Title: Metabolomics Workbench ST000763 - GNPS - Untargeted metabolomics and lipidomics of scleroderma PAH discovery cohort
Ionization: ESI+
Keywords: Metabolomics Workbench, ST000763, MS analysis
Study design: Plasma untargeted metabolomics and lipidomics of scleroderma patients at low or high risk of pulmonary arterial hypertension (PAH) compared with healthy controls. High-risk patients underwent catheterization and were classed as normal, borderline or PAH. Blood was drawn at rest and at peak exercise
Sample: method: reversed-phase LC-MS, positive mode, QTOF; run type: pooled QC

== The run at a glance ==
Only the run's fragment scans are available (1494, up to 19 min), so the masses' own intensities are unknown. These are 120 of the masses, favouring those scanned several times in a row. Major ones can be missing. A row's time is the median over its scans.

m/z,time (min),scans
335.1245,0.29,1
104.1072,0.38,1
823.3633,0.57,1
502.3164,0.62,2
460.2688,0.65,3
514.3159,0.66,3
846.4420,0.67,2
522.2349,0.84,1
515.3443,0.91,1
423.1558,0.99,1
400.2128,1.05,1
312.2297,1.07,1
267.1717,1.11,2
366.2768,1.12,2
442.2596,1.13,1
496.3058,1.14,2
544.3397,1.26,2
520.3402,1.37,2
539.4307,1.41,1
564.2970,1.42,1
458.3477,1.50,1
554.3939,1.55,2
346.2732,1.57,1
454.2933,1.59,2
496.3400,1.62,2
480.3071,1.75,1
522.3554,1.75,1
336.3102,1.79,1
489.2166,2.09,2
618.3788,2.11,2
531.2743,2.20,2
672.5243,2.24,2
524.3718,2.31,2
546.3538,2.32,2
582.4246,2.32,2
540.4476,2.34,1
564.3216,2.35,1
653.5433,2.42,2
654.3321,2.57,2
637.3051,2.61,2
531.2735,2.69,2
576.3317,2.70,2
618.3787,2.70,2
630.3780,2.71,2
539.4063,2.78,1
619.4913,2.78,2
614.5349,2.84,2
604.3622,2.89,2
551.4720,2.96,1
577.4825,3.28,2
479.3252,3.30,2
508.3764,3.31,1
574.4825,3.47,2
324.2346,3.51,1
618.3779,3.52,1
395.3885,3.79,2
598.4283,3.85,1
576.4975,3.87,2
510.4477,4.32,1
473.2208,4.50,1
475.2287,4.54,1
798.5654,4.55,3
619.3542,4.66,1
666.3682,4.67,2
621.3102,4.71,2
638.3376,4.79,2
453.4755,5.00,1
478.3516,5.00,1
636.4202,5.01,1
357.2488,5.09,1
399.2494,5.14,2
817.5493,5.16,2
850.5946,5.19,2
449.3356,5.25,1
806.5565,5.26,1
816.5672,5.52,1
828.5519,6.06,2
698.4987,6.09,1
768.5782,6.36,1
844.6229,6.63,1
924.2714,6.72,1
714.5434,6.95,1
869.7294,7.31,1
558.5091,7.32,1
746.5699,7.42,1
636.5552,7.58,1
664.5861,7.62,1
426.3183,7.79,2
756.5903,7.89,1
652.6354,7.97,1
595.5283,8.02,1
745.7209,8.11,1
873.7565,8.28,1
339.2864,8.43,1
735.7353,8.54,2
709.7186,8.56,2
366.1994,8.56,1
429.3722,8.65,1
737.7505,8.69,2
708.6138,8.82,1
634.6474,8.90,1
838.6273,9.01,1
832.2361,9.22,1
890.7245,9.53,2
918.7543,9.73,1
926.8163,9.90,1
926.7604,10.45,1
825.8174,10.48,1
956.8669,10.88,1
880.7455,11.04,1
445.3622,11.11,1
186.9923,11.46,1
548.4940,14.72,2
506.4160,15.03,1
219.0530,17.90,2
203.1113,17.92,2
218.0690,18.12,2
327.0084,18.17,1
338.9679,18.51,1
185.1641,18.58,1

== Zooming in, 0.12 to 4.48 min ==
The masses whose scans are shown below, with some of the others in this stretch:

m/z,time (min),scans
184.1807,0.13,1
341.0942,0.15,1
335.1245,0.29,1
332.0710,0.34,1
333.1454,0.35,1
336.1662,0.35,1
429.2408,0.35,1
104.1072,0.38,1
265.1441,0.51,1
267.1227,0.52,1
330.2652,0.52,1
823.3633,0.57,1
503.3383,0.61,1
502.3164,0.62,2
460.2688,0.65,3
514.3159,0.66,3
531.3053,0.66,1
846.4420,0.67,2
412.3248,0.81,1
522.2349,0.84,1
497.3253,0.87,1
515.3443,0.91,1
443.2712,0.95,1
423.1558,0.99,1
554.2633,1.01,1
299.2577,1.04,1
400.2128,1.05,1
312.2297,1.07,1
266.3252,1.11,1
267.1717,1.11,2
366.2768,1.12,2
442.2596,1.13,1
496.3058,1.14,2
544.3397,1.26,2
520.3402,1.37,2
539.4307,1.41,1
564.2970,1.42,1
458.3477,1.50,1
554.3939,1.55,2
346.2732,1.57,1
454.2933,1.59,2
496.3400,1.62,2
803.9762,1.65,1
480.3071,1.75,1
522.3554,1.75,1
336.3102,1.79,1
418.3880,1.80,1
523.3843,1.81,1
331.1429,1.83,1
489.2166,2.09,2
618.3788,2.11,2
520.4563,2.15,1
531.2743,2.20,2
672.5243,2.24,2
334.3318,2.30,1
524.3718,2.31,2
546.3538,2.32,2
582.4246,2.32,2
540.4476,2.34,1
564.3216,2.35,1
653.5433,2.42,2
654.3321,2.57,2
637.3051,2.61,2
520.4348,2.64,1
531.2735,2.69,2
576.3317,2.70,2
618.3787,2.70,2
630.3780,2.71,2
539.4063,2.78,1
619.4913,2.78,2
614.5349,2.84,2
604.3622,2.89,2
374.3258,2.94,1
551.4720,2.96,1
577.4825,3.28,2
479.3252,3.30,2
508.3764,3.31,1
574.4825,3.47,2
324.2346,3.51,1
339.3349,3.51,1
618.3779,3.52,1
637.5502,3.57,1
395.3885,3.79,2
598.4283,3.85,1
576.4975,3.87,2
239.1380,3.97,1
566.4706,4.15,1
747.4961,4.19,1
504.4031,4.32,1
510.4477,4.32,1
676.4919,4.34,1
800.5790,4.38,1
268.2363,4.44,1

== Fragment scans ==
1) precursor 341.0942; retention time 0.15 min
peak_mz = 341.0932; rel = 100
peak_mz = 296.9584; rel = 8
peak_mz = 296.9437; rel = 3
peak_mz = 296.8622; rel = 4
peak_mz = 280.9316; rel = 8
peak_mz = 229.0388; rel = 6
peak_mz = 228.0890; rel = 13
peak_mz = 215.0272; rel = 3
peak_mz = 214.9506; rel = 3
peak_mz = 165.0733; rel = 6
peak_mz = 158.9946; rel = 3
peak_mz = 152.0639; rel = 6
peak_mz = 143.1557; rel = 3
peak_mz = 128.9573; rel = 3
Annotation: Ion formula probably C19H18O4P+. A better scan would help confirm this.

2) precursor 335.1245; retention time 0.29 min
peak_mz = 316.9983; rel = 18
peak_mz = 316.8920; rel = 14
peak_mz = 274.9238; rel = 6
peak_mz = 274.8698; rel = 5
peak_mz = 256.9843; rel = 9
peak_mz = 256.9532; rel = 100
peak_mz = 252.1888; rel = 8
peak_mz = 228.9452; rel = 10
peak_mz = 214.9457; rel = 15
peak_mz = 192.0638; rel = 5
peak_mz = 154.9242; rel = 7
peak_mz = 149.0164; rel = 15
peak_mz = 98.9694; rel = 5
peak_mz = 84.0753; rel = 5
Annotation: Ion formula probably C19H20NaO4+. This ion alone may not settle the call.

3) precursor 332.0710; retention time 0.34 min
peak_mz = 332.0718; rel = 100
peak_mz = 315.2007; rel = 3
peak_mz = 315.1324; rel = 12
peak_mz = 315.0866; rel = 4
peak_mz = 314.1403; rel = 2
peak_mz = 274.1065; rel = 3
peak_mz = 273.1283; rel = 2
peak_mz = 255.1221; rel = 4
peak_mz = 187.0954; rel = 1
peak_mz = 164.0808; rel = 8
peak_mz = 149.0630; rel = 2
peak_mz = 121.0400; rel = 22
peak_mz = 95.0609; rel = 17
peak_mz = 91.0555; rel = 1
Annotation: Tentatively Piroxicam, CN1C(C(=O)Nc2ccccn2)=C(O)c2ccccc2S1(=O)=O (C15H13N3O4S, [M+H]+). Confidence 0.58. Class: Benzothiazines. A better scan would help confirm this.
Possible structures for C15H13N3O4S [M+H]+ (probability): 0.67 Piroxicam, CN1C(C(=O)Nc2ccccn2)=C(O)c2ccccc2S1(=O)=O; 0.33 other

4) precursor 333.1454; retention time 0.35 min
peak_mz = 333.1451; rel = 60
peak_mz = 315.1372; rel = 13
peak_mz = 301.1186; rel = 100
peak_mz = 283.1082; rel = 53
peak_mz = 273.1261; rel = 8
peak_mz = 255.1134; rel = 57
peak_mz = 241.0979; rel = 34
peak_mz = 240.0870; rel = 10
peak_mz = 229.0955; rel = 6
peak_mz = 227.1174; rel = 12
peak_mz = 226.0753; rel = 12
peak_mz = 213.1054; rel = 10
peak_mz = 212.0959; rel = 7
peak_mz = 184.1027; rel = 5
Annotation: Ion C17H21N2O5+, likely [M+H]+ of C17H20N2O5; structure open. Confidence 0.93.

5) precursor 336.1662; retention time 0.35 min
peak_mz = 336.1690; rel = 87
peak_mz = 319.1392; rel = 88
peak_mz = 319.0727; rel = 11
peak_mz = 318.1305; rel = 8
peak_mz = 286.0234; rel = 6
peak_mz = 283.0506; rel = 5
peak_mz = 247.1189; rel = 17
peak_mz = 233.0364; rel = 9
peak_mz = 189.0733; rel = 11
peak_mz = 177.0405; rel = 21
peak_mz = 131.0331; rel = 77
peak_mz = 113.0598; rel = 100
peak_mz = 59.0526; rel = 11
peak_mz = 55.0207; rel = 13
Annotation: Losses from the precursor: NH3 to 319.1392. No confident formula. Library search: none.

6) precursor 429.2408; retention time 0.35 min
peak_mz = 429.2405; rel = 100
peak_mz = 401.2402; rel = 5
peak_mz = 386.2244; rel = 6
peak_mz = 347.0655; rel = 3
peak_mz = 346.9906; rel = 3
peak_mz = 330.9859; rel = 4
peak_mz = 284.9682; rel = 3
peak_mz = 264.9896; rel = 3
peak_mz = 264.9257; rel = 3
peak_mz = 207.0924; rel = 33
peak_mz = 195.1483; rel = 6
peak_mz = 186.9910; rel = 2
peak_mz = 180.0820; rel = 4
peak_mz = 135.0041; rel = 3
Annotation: The ion is C25H29N6O+. Confidence 0.98.

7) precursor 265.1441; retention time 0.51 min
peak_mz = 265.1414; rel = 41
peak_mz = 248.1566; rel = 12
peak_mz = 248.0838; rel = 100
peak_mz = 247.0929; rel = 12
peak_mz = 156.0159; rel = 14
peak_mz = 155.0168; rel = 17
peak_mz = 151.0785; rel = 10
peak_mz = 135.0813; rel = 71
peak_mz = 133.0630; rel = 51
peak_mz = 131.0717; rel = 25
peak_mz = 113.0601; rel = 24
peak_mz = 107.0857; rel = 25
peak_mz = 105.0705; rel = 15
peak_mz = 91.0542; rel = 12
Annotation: The ion is C15H21O4+. A better scan would help confirm this.

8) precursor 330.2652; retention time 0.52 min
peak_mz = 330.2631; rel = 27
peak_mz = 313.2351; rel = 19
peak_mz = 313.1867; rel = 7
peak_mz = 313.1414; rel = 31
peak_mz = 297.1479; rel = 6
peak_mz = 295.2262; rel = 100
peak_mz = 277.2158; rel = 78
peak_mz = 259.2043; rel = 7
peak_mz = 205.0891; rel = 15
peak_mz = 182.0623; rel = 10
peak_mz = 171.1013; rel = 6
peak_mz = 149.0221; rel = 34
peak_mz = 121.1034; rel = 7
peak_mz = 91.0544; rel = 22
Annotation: Ion formula probably C18H36NO4+. This spectrum alone may not be enough to confirm it. Confidence 0.59.

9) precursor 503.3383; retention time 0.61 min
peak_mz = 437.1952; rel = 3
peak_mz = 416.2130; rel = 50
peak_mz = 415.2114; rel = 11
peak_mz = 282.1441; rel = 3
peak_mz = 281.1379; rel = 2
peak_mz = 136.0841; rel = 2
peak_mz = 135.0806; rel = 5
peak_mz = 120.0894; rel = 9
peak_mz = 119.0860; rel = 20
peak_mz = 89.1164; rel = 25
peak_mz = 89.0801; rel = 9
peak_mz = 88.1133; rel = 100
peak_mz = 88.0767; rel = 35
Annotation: By mass alone: 119.0860 C9H11+, 88.0767 C4H10NO+. No confident formula. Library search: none.

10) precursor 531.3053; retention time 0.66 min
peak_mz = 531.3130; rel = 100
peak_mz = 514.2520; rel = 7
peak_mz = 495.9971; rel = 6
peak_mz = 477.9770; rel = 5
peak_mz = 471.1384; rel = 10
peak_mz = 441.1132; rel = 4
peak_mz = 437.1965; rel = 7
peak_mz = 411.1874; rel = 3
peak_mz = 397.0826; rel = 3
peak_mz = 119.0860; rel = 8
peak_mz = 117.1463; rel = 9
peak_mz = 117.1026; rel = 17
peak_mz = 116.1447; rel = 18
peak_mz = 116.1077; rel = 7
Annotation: By mass alone: 119.0860 C9H11+, 117.1026 C5H13N2O+, 116.1077 C6H14NO+. No confident formula. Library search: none.

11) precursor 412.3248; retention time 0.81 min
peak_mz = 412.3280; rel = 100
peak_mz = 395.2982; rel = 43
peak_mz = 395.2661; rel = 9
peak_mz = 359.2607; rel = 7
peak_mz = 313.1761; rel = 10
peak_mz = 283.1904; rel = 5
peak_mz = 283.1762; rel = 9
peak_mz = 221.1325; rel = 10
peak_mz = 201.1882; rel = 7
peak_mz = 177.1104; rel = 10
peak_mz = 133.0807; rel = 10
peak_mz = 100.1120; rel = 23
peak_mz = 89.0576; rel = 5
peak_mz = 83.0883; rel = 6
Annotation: Losses from the precursor: NH3 to 395.2982. By mass alone: 100.1120 C6H14N+. No confident formula. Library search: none.

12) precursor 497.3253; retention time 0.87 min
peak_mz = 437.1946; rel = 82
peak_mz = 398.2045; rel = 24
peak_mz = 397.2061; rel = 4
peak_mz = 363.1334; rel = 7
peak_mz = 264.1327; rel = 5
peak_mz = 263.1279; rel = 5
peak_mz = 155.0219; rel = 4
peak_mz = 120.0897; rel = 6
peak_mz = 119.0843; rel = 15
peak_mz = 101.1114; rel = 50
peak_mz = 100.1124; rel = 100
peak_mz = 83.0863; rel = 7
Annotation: By mass alone: 100.1124 C6H14N+, 83.0863 C6H11+. No confident formula. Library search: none.

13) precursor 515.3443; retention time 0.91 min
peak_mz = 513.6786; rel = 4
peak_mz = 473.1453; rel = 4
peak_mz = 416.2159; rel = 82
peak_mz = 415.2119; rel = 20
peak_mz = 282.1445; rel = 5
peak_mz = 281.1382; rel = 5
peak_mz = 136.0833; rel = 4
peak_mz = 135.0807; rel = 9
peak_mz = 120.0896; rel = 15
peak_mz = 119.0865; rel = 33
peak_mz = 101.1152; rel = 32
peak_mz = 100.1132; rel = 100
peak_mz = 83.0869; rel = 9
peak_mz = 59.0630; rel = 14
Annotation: By mass alone: 119.0865 C9H11+, 100.1132 C6H14N+. No confident formula. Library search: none.

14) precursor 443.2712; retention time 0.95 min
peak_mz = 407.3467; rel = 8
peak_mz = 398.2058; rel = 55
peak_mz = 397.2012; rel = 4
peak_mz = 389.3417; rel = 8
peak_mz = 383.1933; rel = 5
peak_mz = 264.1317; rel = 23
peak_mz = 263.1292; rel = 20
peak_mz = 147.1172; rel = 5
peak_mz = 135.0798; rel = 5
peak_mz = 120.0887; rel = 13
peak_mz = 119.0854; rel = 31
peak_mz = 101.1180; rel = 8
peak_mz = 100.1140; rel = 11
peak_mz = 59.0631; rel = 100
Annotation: By mass alone: 147.1172 C11H15+, 119.0854 C9H11+. No confident formula. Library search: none.

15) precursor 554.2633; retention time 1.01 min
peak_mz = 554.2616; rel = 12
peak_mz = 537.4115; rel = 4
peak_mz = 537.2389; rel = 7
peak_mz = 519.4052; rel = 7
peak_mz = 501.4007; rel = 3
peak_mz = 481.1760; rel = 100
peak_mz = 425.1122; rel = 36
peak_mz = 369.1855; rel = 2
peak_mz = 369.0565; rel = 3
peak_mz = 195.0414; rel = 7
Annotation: Tentative formulas, best first: C33H36N3O5+ 0.12. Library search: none.

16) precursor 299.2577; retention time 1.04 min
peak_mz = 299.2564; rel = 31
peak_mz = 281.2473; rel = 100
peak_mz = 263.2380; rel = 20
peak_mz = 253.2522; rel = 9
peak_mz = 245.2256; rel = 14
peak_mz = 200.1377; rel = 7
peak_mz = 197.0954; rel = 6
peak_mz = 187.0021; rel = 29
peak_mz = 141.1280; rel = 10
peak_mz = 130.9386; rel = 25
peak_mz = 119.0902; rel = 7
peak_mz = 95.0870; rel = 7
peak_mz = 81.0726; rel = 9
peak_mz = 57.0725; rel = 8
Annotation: Ion C18H35O3+, likely [M+H]+ of C18H34O3; structure open. Confidence 0.95. Class: Fatty Acyls.
Possible structures for C18H34O3 [M+H]+ (probability): 0.16 10-Oxooctadecanoic acid, CCCCCCCCC(=O)CCCCCCCCC(=O)O; 0.07 FA 18:1+1O, CCCCCCCCC1OC1CCCCCCCC(=O)O; 0.04 9-Oxooctadecanoic acid, CCCCCCCCCC(=O)CCCCCCCC(=O)O; 0.04 8-oxo-octadecanoic acid, CCCCCCCCCCC(=O)CCCCCCC(=O)O; 0.69 other

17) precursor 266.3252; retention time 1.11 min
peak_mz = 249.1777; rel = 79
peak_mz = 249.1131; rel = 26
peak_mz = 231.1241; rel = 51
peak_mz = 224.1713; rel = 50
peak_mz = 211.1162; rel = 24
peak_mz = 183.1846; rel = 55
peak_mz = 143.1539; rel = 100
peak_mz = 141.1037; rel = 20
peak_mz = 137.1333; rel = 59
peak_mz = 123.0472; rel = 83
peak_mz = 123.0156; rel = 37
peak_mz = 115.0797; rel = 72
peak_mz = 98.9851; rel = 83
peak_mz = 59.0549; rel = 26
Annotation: No confident formula. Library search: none.

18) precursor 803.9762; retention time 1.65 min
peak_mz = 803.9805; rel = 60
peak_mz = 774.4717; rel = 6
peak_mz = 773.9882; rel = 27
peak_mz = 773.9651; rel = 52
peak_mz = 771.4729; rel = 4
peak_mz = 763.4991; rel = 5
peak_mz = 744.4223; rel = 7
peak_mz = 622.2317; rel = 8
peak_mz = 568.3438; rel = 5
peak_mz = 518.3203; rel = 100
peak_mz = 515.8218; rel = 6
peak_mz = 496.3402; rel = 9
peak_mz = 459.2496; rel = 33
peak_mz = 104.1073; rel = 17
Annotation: Losses from the precursor: CH2O to 773.9651. By mass alone: 104.1073 C5H14NO+. Often a marker: 104.1073 (choline); isomers are possible. No confident formula. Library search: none.

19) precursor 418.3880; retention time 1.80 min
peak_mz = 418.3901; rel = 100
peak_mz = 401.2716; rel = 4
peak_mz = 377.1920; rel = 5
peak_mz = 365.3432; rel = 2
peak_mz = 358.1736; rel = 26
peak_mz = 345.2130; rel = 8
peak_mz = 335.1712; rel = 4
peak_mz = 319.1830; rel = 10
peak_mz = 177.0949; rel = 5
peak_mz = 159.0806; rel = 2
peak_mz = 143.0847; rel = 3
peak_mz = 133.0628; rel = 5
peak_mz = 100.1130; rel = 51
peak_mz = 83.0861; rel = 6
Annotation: By mass alone: 100.1130 C6H14N+, 83.0861 C6H11+. No confident formula. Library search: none.

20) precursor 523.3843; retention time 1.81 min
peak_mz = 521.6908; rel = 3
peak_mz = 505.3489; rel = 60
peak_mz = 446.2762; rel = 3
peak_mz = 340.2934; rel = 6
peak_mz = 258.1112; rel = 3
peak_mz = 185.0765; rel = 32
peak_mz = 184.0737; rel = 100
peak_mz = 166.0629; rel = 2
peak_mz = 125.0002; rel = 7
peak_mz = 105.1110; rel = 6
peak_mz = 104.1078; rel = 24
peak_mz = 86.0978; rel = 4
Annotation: A weak lead: LPC O-18:2, C26H52NO6P, [M+NH4]+. Confidence 0.53.

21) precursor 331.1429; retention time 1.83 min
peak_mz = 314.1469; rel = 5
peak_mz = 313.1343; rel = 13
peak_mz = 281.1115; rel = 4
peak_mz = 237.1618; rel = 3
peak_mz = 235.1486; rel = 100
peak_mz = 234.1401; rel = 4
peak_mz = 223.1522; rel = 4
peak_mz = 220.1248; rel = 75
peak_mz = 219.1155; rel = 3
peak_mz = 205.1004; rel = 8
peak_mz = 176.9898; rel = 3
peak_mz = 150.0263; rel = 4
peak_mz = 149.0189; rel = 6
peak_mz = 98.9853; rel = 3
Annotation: Tentative formulas, best first: C21H19N2O2+ 0.20. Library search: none.

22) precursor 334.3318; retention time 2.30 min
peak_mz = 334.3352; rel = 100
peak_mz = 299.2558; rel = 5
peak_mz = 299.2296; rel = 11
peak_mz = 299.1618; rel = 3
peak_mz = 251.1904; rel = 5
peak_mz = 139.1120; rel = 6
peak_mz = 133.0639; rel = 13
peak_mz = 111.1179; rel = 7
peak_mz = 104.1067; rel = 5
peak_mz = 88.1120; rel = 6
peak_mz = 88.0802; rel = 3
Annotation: By mass alone: 111.1179 C8H15+, 104.1067 C5H14NO+, 88.1120 C5H14N+. Often a marker: 104.1067 (choline); isomers are possible. No confident formula. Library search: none.

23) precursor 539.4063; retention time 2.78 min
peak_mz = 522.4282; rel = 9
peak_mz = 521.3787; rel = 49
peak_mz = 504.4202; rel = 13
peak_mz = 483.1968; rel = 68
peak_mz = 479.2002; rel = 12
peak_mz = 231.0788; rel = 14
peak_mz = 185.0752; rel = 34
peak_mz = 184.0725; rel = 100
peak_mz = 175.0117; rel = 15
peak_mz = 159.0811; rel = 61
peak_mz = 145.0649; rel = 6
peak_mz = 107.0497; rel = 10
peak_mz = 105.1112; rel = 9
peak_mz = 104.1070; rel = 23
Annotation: By mass alone: 107.0497 C7H7O+, 104.1070 C5H14NO+. Often a marker: 104.1070 (choline); isomers are possible. No confident formula. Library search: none.

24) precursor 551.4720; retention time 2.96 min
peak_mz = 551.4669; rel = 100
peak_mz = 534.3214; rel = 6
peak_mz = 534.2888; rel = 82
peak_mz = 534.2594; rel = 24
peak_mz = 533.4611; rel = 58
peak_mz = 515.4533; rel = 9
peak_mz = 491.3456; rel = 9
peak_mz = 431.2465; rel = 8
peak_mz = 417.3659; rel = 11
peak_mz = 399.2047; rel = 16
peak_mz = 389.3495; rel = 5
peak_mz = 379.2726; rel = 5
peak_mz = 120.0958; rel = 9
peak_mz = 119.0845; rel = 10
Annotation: Losses from the precursor: H2O to 533.4611, 2 H2O to 515.4533. No confident formula. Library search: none.

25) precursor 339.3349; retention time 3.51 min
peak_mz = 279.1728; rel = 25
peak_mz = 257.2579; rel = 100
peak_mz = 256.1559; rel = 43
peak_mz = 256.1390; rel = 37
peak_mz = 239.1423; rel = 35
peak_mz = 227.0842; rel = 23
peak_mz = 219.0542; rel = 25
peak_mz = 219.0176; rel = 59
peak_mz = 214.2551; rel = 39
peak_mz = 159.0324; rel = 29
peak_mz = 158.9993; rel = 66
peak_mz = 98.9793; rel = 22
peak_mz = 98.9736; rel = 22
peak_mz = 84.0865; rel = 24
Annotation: No confident formula. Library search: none.

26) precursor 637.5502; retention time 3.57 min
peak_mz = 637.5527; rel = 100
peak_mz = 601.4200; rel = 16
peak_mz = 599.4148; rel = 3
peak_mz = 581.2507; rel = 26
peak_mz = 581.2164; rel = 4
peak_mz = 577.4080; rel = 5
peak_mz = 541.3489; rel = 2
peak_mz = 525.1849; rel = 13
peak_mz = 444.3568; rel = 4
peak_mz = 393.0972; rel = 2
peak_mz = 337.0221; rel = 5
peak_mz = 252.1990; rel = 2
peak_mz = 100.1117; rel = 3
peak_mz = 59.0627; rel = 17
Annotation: Ion formula probably C38H73N2O5+. This ion alone may not settle the call.

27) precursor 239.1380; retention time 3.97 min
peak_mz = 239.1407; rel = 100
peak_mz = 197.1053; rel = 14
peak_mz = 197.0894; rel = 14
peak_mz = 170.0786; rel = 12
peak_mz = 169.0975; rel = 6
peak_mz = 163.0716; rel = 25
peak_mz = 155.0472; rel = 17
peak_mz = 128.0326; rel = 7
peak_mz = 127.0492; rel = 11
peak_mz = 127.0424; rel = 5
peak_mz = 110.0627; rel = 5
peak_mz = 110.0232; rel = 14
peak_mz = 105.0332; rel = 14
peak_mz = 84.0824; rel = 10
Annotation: Ion formula probably C12H19N2O3+. This spectrum alone may not be enough to confirm it.

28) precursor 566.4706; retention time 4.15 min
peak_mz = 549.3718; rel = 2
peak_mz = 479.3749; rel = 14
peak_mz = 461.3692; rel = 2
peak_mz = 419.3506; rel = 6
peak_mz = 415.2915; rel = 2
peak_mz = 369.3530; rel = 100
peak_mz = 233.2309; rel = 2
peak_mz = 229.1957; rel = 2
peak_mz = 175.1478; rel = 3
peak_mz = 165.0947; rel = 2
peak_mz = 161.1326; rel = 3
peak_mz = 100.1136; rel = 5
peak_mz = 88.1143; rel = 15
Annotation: Tentative formulas, best first: C36H60N3O2+ 0.18. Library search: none.

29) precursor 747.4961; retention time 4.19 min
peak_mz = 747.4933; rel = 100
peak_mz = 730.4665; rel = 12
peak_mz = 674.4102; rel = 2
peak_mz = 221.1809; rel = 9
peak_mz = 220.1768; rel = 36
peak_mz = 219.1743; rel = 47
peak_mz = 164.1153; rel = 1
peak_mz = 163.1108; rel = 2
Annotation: Ion formula probably C44H65N4O6+. The selected precursor is its M+2 isotope peak. Confidence 0.66.

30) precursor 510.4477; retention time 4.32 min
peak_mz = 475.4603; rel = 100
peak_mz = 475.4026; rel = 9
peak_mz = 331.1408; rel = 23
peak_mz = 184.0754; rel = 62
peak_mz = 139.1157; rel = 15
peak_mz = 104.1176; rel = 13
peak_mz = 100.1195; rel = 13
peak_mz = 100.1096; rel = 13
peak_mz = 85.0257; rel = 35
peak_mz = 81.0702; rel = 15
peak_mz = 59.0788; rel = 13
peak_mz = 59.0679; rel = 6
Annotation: By mass alone: 104.1176 C4H14N3+, 81.0702 C6H9+. No confident formula. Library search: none.

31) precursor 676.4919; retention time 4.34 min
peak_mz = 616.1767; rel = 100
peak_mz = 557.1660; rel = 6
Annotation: Ion formula probably C36H71NO8P+. Much of the strong signal is not assigned to this ion.

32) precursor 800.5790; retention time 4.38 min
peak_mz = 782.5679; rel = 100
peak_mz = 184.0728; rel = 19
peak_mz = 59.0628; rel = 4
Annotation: Losses from the precursor: H2O to 782.5679. A weak lead: PC 36:3;O, C44H82NO9P, [M+H]+. Confidence 0.58.

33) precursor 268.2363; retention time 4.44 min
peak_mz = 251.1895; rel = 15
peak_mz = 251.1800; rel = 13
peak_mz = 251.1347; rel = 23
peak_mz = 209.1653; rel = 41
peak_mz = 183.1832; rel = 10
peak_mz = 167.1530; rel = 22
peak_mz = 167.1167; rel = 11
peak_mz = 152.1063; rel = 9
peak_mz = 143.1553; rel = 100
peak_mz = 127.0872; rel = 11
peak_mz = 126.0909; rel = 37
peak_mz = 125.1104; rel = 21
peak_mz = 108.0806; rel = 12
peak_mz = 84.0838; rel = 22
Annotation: By mass alone: 143.1553 C8H19N2+, 108.0806 C7H10N+. No confident formula. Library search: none.

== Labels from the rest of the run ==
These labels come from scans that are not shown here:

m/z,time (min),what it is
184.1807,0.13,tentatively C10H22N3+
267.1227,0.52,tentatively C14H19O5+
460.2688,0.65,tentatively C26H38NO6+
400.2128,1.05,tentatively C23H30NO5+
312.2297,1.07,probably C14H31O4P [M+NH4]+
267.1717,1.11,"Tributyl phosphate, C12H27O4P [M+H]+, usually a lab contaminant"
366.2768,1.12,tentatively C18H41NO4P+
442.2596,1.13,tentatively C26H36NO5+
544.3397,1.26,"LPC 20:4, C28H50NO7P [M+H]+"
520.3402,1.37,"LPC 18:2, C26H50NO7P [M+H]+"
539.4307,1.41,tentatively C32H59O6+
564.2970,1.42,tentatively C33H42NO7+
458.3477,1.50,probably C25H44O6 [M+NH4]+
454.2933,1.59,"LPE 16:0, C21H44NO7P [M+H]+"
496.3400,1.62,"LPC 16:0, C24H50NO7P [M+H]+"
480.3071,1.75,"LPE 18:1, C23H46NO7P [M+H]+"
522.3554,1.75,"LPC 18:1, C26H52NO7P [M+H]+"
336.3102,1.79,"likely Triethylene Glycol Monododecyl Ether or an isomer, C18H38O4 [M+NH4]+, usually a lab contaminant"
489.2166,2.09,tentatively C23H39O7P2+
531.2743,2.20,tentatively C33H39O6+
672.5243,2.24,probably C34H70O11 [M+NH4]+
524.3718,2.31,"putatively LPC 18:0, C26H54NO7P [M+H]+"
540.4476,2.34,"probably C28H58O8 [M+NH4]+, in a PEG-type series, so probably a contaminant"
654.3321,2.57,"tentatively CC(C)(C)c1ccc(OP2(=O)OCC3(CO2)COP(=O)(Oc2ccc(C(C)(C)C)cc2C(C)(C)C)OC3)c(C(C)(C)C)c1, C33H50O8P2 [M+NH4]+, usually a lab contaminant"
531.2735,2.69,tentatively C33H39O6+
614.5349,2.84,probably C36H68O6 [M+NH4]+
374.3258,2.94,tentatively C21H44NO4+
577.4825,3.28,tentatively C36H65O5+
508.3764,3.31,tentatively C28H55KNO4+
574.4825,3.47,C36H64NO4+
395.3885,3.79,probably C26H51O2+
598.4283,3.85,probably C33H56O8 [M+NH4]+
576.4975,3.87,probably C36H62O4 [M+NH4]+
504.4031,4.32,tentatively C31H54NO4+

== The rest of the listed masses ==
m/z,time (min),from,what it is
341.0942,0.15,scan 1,tentatively C19H18O4P+
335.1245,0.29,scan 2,tentatively C19H20NaO4+
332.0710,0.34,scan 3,"tentatively Piroxicam, C15H13N3O4S [M+H]+"
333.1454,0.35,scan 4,probably C17H20N2O5 [M+H]+
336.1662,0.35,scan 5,unassigned
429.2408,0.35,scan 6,C25H29N6O+
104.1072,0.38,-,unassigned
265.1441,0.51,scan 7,probably C15H21O4+
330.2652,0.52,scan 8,tentatively C18H36NO4+
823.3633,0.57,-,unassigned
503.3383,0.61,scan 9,unassigned
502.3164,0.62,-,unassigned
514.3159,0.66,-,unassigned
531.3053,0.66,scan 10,unassigned
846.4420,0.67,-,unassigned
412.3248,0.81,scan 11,unassigned
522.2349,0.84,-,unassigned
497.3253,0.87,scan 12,unassigned
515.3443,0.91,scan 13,unassigned
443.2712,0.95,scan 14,unassigned
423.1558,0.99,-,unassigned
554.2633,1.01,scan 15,unassigned
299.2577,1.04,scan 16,probably C18H34O3 [M+H]+
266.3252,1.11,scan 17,unassigned
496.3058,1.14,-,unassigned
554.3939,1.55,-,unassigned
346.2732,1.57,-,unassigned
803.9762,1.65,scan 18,unassigned
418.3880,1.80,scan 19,unassigned
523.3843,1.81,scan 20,"tentatively LPC O-18:2, C26H52NO6P [M+NH4]+"
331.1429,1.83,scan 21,unassigned
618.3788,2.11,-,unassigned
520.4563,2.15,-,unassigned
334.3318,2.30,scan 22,unassigned
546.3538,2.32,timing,probably [M+Na]+ of the molecule that gives 524.3718 (putatively LPC 18:0)
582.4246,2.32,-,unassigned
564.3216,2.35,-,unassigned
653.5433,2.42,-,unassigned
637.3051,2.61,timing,"probably [M+H]+ of the molecule that gives 654.3321 (C33H50O8P2), usually a lab contaminant"
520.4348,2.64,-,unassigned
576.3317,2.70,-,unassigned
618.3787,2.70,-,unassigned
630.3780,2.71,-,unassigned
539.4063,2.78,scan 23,unassigned
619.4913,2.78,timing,probably [M+Na]+ of the molecule that gives 614.5349 (C36H68O6)
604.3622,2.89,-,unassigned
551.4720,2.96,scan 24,unassigned
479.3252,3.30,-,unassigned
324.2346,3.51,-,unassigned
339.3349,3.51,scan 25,unassigned
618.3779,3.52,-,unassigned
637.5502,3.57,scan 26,tentatively C38H73N2O5+
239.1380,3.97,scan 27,tentatively C12H19N2O3+
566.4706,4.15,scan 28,unassigned
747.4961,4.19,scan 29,perhaps an isotope peak of C44H65N4O6+
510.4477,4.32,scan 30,unassigned
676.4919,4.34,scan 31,tentatively C36H71NO8P+ (the spectrum may be mixed)
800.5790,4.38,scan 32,"tentatively PC 36:3;O, C44H82NO9P [M+H]+"
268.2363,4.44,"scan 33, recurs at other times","unassigned (perhaps background, or a peak's tail)"

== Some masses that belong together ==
- At 2.31 min, 2 masses probably come from one molecule, putatively LPC 18:0 (C26H54NO7P): 524.3718 [M+H]+ and 546.3538 [M+Na]+.
- At 2.57 min, 2 masses probably come from one molecule, tentatively CC(C)(C)c1ccc(OP2(=O)OCC3(CO2)COP(=O)(Oc2ccc(C(C)(C)C)cc2C(C)(C)C)OC3)c(C(C)(C)C)c1 (C33H50O8P2), usually a lab contaminant: 654.3321 [M+NH4]+ and 637.3051 [M+H]+.
- At 2.84 min, 2 masses probably come from one molecule, C36H68O6: 614.5349 [M+NH4]+ and 619.4913 [M+Na]+.